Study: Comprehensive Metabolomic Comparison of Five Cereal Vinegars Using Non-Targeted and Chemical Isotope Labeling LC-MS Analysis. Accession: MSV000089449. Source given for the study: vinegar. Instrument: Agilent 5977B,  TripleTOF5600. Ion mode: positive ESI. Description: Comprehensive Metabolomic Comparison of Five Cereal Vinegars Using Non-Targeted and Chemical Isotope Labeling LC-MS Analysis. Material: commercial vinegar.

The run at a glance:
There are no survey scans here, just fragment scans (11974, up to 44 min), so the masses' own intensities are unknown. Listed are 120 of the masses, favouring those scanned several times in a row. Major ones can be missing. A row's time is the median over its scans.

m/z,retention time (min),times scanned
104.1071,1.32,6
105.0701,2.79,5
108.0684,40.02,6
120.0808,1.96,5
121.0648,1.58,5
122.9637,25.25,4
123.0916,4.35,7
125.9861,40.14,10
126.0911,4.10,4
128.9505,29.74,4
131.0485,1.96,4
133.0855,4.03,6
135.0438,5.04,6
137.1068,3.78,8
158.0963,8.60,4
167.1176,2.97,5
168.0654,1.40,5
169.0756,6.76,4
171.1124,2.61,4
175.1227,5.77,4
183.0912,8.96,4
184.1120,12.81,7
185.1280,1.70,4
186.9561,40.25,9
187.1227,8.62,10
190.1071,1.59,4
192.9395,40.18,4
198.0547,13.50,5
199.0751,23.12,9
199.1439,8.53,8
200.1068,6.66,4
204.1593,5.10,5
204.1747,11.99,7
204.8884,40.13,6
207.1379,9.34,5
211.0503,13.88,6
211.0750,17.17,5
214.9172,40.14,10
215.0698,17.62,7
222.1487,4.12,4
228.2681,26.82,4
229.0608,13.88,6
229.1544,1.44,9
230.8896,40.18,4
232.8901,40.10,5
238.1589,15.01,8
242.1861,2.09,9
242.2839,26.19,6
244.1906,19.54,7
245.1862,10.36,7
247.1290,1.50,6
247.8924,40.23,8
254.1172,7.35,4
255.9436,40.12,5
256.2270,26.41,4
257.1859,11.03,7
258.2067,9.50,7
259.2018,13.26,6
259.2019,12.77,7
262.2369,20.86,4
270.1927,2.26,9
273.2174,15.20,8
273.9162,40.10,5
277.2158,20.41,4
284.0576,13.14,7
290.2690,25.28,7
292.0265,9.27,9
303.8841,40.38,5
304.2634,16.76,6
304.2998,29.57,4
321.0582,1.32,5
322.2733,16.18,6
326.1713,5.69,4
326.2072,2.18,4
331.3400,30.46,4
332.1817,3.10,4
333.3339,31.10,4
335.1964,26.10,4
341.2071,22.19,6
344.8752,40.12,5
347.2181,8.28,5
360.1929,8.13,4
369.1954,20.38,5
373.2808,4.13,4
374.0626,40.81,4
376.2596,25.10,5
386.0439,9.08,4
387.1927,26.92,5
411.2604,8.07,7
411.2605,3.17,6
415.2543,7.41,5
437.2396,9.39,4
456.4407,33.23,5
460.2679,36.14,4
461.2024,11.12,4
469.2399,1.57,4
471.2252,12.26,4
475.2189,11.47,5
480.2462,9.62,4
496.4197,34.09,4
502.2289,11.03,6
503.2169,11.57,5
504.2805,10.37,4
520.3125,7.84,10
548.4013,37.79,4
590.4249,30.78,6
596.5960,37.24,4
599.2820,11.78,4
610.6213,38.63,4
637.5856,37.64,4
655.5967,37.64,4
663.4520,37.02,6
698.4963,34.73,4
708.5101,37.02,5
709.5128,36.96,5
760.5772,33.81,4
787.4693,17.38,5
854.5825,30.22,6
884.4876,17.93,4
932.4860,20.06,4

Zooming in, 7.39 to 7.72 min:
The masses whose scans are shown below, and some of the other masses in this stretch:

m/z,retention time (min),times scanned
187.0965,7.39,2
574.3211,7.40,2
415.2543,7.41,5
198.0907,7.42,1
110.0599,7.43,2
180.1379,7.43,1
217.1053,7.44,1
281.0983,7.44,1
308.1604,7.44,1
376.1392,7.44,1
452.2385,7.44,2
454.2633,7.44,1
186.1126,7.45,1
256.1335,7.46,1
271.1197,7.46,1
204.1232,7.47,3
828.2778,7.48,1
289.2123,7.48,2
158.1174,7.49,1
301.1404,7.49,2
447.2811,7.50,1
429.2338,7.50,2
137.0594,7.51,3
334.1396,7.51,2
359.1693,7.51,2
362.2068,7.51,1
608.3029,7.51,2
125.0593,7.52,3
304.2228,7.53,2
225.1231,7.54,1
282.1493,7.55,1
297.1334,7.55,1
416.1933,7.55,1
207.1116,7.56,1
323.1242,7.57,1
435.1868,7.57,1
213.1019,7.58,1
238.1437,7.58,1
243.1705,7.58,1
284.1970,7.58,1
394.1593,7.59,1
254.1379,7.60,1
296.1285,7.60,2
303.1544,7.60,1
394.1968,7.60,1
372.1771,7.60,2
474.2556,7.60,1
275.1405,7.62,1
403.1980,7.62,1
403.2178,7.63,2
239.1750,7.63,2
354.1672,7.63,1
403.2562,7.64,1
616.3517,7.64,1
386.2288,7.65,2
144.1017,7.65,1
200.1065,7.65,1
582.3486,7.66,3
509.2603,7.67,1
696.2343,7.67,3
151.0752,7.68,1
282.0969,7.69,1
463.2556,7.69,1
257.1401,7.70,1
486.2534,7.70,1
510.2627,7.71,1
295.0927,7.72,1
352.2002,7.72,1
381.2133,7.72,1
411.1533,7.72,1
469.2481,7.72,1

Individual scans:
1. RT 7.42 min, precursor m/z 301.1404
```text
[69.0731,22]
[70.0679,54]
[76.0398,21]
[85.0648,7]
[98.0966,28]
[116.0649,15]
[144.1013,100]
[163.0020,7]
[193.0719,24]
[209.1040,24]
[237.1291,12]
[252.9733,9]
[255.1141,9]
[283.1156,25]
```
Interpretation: The ion is C16H22NaO4+. This ion alone may not settle the call. Some main peaks are unassigned, so the spectrum may be mixed.

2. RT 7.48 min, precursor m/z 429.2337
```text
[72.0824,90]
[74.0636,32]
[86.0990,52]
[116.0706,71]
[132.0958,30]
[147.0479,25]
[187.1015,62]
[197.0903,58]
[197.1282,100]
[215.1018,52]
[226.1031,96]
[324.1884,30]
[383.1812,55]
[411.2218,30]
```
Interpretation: Tentative composition C19H33N4O7+. Estimated probability 0.54.
Peak formulas, by exact mass:
116.0706 C5H10NO2+
197.1282 C10H17N2O2+
215.1018 C9H15N2O4+
226.1031 C6H16N3O6+
383.1812 C18H27N2O7+ loss of CH6N2
411.2218 C19H31N4O6+ loss of H2O

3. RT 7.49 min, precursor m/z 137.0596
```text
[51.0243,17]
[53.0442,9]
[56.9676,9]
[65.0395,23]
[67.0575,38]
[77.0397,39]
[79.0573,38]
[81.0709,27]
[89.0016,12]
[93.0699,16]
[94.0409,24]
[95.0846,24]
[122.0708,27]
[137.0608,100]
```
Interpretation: The ion is C8H9O2+.

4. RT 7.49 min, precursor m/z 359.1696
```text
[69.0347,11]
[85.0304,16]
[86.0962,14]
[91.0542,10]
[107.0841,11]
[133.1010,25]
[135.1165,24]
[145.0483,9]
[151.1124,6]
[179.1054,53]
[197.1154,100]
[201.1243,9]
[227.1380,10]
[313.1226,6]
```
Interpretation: Losses from the precursor: C6H12O6 to 179.1054. Small ions: 151.1124 C10H15O+, 135.1165 C10H15+, 133.1010 C10H13+, 91.0542 C7H7+, 86.0962 C5H12N+, 69.0347 C4H5O+. No confident formula. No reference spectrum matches.

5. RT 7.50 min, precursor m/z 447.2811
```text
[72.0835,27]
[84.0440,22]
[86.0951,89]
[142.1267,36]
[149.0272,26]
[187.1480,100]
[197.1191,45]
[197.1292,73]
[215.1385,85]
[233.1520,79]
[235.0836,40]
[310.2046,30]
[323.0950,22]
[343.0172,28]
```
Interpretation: Small ions: 84.0440 C4H6NO+. No confident formula. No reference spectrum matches.

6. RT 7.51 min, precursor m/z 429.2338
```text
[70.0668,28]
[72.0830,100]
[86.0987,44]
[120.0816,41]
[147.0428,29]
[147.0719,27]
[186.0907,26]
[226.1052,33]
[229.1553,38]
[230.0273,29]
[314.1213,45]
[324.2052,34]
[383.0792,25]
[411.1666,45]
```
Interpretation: Small ions: 120.0816 C8H10N+. No confident formula. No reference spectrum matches.

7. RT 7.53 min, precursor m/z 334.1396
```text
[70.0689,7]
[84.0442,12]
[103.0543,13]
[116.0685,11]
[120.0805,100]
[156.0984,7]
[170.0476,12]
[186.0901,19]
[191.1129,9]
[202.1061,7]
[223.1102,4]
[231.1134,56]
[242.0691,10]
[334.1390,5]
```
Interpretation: The ion is C16H20N3O5+. Estimated probability 0.99.
Peak formulas, by exact mass:
84.0442 C4H6NO+
103.0543 C8H7+
120.0805 C8H10N+
170.0476 C10H6N2O+•
231.1134 C13H15N2O2+
334.1390 C16H20N3O5+ (precursor)

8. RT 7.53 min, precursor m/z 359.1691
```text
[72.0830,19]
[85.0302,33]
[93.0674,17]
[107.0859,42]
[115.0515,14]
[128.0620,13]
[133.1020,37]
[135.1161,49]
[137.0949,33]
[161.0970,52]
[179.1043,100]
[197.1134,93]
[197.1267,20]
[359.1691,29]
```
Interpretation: Small ions: 133.1020 C10H13+, 107.0859 C8H11+. No confident formula. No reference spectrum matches.

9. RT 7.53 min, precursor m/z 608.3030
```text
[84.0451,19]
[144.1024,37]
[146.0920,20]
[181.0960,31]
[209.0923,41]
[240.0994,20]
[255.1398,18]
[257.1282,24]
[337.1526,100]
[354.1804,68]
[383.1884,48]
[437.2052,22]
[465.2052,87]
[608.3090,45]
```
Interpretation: Small ions: 146.0920 C5H12N3O2+, 84.0451 C4H6NO+. No confident formula. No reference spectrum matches.

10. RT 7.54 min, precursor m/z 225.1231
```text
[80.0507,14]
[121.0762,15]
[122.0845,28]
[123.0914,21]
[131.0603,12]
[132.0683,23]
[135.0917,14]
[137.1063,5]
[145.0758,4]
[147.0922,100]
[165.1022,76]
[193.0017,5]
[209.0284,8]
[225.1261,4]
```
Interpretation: Likely formula C11H16N2O3 ([M+H]+, ion C11H17N2O3+). Estimated probability 1.00.
Peak formulas, by exact mass:
80.0507 C5H6N+
121.0762 C7H9N2+
122.0845 C7H10N2+•
123.0914 C7H11N2+
131.0603 C8H7N2+
132.0683 C8H8N2+•
135.0917 C8H11N2+ loss of C3H6O3
147.0922 C9H11N2+ loss of C2H6O3
165.1022 C9H13N2O+ loss of C2H4O2
225.1261 C11H17N2O3+ (precursor)

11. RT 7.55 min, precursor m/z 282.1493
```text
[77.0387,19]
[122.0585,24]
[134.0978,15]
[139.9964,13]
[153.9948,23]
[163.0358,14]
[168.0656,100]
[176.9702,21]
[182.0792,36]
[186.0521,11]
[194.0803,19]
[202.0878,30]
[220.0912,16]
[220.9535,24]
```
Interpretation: Small ions: 134.0978 C9H12N+, 77.0387 C6H5+. No confident formula. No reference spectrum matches.

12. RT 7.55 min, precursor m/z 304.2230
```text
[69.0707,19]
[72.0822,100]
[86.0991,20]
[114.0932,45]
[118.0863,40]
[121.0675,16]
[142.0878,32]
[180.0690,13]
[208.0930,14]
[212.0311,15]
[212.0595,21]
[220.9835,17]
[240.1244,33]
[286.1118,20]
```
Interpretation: Small ions: 118.0863 C5H12NO2+, 69.0707 C5H9+. No confident formula. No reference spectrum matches.

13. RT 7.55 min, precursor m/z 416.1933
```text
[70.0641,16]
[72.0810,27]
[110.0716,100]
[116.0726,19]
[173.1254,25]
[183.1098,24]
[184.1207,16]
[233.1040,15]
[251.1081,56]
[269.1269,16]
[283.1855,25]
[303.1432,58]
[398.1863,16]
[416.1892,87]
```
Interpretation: Small ions: 72.0810 C4H10N+. No confident formula. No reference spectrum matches.

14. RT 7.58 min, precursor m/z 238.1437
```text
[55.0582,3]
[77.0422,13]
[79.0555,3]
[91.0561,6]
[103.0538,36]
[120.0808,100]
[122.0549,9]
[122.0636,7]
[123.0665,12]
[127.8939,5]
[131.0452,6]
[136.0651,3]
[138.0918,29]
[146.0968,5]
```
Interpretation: Ranked ion formulas (unconfirmed): C13H20NO3+, score 0.58. The first would be C13H19NO3 as [M+H]+. If C13H20NO3+: assigned product ions: 146.0968 C10H12N+, 138.0918 C8H12NO+, 120.0808 C8H10N+, 103.0538 C8H7+. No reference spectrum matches.

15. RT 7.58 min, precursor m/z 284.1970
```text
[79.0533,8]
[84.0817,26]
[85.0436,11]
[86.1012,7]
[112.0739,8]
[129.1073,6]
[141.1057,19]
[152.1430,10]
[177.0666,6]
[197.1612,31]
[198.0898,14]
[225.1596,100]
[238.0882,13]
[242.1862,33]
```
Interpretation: The ion is C14H26N3O3+. This ion alone may not settle the call. Estimated probability 0.92.
Peak formulas, by exact mass:
79.0533 C6H7+
84.0817 C5H10N+
152.1430 C10H18N+
225.1596 C12H21N2O2+ loss of C2H5NO
242.1862 C12H24N3O2+ loss of C2H2O

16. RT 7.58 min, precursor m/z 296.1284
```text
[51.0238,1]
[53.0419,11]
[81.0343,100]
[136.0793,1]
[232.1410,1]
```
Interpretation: Tentative composition C18H18NO3+. Estimated probability 0.72.
Peak formulas, by exact mass:
81.0343 C5H5O+

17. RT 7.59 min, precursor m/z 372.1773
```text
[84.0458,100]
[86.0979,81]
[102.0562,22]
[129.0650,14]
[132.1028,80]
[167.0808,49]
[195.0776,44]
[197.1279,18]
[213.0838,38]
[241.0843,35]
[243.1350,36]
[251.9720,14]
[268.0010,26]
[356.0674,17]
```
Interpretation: The ion is C16H26N3O7+. Estimated probability 1.00. Class: Carboxylic acids and derivatives.
Ranked candidates for C16H27N3O8 [M+H-H2O]+:
Glu-Glu-Leu, CC(C)CC(NC(=O)C(CCC(=O)O)NC(=O)C(N)CCC(=O)O)C(=O)O (0.10)
Glu-Glu-Ile, CCC(C)C(NC(=O)C(CCC(=O)O)NC(=O)C(N)CCC(=O)O)C(=O)O (0.04)
other (0.86)
Peak formulas, by exact mass:
102.0562 C4H8NO2+
129.0650 C5H9N2O2+
132.1028 C6H14NO2+
167.0808 C8H11N2O2+
195.0776 C9H11N2O3+
197.1279 C10H17N2O2+
241.0843 C13H11N3O2+•
243.1350 C11H19N2O4+

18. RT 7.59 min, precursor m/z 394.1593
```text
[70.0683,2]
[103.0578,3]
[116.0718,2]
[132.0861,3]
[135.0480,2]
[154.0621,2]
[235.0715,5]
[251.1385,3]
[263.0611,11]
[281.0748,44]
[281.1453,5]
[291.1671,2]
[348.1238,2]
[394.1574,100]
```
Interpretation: The ion is C16H25N3NaO7+. This ion alone may not settle the call. Estimated probability 0.98.
Peak formulas, by exact mass:
235.0715 C11H11N2O4+
281.0748 C10H14N2NaO6+
291.1671 C14H24N2NaO3+
394.1574 C16H25N3NaO7+ (precursor)

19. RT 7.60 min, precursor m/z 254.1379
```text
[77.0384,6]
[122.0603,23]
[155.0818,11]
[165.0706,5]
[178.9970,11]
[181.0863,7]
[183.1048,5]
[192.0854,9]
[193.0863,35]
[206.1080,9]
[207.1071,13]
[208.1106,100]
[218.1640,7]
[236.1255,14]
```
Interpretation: Tentative composition C13H20NO4+. Estimated probability 0.78.
Peak formulas, by exact mass:
77.0384 C6H5+
122.0603 C7H8NO+
165.0706 C13H9+
181.0863 C10H13O3+ loss of C3H7NO
193.0863 C11H13O3+ loss of C2H7NO
208.1106 C12H16O3+•

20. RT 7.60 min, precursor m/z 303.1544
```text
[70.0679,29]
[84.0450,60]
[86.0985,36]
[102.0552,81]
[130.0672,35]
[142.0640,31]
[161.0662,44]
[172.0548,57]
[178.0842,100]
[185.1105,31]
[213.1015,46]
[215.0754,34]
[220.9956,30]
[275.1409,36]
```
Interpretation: Small ions: 102.0552 C4H8NO2+, 84.0450 C4H6NO+. No confident formula. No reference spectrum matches.

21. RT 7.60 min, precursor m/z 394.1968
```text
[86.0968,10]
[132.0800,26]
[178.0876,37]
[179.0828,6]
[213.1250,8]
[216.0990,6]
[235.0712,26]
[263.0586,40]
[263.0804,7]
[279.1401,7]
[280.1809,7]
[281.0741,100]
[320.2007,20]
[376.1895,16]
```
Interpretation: Small ions: 86.0968 C5H12N+. No confident formula. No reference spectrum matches.

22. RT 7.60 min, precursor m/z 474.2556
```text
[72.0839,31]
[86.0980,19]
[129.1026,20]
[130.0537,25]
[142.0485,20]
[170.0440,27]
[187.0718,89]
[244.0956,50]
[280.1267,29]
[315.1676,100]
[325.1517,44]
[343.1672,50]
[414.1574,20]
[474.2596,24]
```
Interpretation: Tentative composition C20H36N5O8+. Estimated probability 0.54.
Ranked candidates for C20H35N5O8 [M+H]+:
Gln-Asp-Val-Leu, CC(C)CC(NC(=O)C(NC(=O)C(CC(=O)O)NC(=O)C(N)CCC(N)=O)C(C)C)C(=O)O (0.13)
CC(C)CC(NC(=O)C(NC(=O)CNC(=O)CNC(=O)CCC(N)C(=O)O)C(C)C)C(=O)O (in silico) (0.05)
other (0.82)
Peak formulas, by exact mass:
129.1026 C6H13N2O+
130.0537 C8H6N2+•
142.0485 C4H6N4O2+•
187.0718 C7H11N2O4+
280.1267 C8H18N5O6+
315.1676 C13H23N4O5+
325.1517 C14H21N4O5+
343.1672 C19H23N2O4+
474.2596 C20H36N5O8+ (precursor)

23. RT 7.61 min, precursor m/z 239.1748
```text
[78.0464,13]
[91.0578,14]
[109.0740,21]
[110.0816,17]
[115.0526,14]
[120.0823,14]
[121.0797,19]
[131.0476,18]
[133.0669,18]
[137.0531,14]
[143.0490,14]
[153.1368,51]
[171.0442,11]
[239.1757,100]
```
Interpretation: No confident formula. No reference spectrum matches.

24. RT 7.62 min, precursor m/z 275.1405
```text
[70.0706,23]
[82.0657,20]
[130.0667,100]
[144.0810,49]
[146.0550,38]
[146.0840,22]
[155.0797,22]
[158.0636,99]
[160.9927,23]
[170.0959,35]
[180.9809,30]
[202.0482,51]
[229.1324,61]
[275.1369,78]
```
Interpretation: Small ions: 144.0810 C10H10N+, 82.0657 C5H8N+. No confident formula. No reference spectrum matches.

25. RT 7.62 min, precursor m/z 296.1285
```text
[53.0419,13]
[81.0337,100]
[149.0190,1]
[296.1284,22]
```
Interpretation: Tentative composition C18H18NO3+. Estimated probability 0.72.
Peak formulas, by exact mass:
81.0337 C5H5O+
296.1284 C18H18NO3+ (precursor)

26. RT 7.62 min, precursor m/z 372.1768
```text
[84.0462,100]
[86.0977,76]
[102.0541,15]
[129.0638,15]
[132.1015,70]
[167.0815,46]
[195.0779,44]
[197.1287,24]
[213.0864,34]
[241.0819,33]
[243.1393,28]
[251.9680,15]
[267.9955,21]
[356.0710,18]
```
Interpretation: Small ions: 102.0541 C4H8NO2+. No confident formula. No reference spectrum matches.

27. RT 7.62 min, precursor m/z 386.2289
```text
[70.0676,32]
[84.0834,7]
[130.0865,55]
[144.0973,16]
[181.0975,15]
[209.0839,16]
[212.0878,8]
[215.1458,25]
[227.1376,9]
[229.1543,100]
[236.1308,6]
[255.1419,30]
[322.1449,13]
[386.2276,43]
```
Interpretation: Likely formula C18H31N3O6 ([M+H]+, ion C18H32N3O6+). Estimated probability 0.72.
Peak formulas, by exact mass:
130.0865 C6H12NO2+
181.0975 C9H13N2O2+
209.0839 C14H11NO+•
212.0878 C5H14N3O6+
229.1543 C11H21N2O3+
386.2276 C18H32N3O6+ (precursor)

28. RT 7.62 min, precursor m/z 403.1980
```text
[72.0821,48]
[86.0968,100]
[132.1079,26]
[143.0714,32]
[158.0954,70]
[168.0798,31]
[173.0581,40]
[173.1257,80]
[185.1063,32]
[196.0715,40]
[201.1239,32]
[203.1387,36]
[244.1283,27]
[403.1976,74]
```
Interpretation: Small ions: 143.0714 C7H11O3+, 86.0968 C5H12N+. No confident formula. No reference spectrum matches.

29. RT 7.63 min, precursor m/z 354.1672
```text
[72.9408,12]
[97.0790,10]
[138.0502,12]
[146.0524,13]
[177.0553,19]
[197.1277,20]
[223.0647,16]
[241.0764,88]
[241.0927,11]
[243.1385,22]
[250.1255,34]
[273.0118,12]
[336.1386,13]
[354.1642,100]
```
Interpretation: Tentative composition C16H24N3O6+. This ion alone may not settle the call.

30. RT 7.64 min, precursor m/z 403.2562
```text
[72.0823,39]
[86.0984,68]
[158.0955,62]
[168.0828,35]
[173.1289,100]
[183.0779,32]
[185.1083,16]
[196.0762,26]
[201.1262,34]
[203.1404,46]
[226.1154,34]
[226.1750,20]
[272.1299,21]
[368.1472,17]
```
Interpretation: No confident formula. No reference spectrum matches.

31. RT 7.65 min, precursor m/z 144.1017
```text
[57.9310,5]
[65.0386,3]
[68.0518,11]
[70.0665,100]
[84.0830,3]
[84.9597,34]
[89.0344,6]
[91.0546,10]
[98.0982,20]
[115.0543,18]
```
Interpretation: Tentative composition C7H14NO2+. The call may need more than this one scan.

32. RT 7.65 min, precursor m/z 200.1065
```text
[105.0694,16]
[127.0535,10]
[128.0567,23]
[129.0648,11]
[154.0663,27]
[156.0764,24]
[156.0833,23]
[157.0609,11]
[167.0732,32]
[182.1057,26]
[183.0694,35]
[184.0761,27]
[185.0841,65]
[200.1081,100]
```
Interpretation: Losses from the precursor: C2H6O to 154.0663. Ranked ion formulas (unconfirmed): C13H14NO+, score 0.92. The first would be C13H13NO as [M+H]+. If C13H14NO+: peaks explained: 184.0761 C12H10NO+, 154.0663 C11H8N+, 127.0535 C10H7+, 105.0694 C8H9+. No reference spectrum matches.

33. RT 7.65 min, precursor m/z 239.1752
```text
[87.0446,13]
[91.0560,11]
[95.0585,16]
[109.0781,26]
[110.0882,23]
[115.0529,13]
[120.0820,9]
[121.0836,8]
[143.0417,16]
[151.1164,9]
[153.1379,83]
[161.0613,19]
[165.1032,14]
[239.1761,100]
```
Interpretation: Tentative composition C13H23N2O2+.

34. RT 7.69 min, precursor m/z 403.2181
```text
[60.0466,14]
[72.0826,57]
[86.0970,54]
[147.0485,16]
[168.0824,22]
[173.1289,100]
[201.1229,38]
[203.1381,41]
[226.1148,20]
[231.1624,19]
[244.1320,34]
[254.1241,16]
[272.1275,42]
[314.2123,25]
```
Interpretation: Tentative composition C17H31N4O7+. The call may need more than this one scan. Estimated probability 0.53.
Peak formulas, by exact mass:
86.0970 C5H12N+
173.1289 C8H17N2O2+
201.1229 C9H17N2O3+
203.1381 C9H19N2O3+
231.1624 C15H21NO+•
244.1320 C15H18NO2+
254.1241 C9H20NO7+
272.1275 C16H18NO3+

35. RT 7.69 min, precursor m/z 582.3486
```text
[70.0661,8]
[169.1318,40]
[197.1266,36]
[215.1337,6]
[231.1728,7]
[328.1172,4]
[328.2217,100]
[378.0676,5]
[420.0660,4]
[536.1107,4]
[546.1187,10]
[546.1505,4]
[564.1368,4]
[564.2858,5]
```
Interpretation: Likely formula C28H47N5O8 ([M+H]+, ion C28H48N5O8+). Estimated probability 0.88.
Peak formulas, by exact mass:
70.0661 C4H8N+
197.1266 C8H15N5O+•

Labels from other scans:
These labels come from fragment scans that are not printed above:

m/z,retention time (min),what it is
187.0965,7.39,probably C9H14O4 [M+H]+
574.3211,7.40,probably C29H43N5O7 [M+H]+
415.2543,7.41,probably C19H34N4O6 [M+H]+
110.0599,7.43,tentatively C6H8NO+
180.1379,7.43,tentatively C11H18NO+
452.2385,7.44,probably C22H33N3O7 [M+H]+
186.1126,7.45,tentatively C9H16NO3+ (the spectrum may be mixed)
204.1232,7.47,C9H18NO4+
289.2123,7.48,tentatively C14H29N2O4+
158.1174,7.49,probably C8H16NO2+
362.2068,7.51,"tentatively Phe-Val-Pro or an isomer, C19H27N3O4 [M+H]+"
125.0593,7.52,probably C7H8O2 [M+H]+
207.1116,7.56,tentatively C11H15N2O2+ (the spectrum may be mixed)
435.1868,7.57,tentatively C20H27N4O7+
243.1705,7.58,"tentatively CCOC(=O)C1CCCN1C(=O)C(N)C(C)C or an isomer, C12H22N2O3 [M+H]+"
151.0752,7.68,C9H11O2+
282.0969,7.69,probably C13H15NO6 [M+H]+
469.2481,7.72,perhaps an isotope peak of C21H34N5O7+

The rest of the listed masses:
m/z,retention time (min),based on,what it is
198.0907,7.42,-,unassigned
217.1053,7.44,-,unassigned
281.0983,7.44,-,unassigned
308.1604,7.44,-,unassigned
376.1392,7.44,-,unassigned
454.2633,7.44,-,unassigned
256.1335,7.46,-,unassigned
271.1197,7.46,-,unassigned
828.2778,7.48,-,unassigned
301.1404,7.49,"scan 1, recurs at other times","probably C16H22NaO4+ (the spectrum may be mixed) (perhaps background, or a peak's tail)"
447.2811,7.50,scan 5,unassigned
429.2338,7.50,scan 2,tentatively C19H33N4O7+
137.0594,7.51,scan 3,probably C8H9O2+
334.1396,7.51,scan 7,C16H20N3O5+
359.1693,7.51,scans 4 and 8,unassigned
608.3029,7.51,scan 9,unassigned
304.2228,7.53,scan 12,unassigned
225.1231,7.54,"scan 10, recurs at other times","probably C11H16N2O3 [M+H]+ (perhaps background, or a peak's tail)"
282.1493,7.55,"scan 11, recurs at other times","unassigned (perhaps background, or a peak's tail)"
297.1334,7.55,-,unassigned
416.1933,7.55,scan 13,unassigned
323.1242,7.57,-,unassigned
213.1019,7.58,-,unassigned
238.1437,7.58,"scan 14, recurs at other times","unassigned (perhaps background, or a peak's tail)"
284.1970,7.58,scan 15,probably C14H26N3O3+
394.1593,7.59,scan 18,probably C16H25N3NaO7+
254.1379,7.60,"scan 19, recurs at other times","tentatively C13H20NO4+ (perhaps background, or a peak's tail)"
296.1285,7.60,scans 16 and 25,tentatively C18H18NO3+
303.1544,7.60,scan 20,unassigned
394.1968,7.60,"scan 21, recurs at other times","unassigned (perhaps background, or a peak's tail)"
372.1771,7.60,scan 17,C16H26N3O7+
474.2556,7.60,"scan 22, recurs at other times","tentatively C20H36N5O8+ (perhaps background, or a peak's tail)"
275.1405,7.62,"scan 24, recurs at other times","unassigned (perhaps background, or a peak's tail)"
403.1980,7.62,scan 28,unassigned
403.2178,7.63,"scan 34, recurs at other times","tentatively C17H31N4O7+ (perhaps background, or a peak's tail)"
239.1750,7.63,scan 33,tentatively C13H23N2O2+
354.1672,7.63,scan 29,tentatively C16H24N3O6+
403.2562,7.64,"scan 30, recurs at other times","unassigned (perhaps background, or a peak's tail)"
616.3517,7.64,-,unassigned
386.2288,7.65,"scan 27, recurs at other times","probably C18H31N3O6 [M+H]+ (perhaps background, or a peak's tail)"
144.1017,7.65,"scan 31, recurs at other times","tentatively C7H14NO2+ (perhaps background, or a peak's tail)"
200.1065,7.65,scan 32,unassigned
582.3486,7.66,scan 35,probably C28H47N5O8 [M+H]+
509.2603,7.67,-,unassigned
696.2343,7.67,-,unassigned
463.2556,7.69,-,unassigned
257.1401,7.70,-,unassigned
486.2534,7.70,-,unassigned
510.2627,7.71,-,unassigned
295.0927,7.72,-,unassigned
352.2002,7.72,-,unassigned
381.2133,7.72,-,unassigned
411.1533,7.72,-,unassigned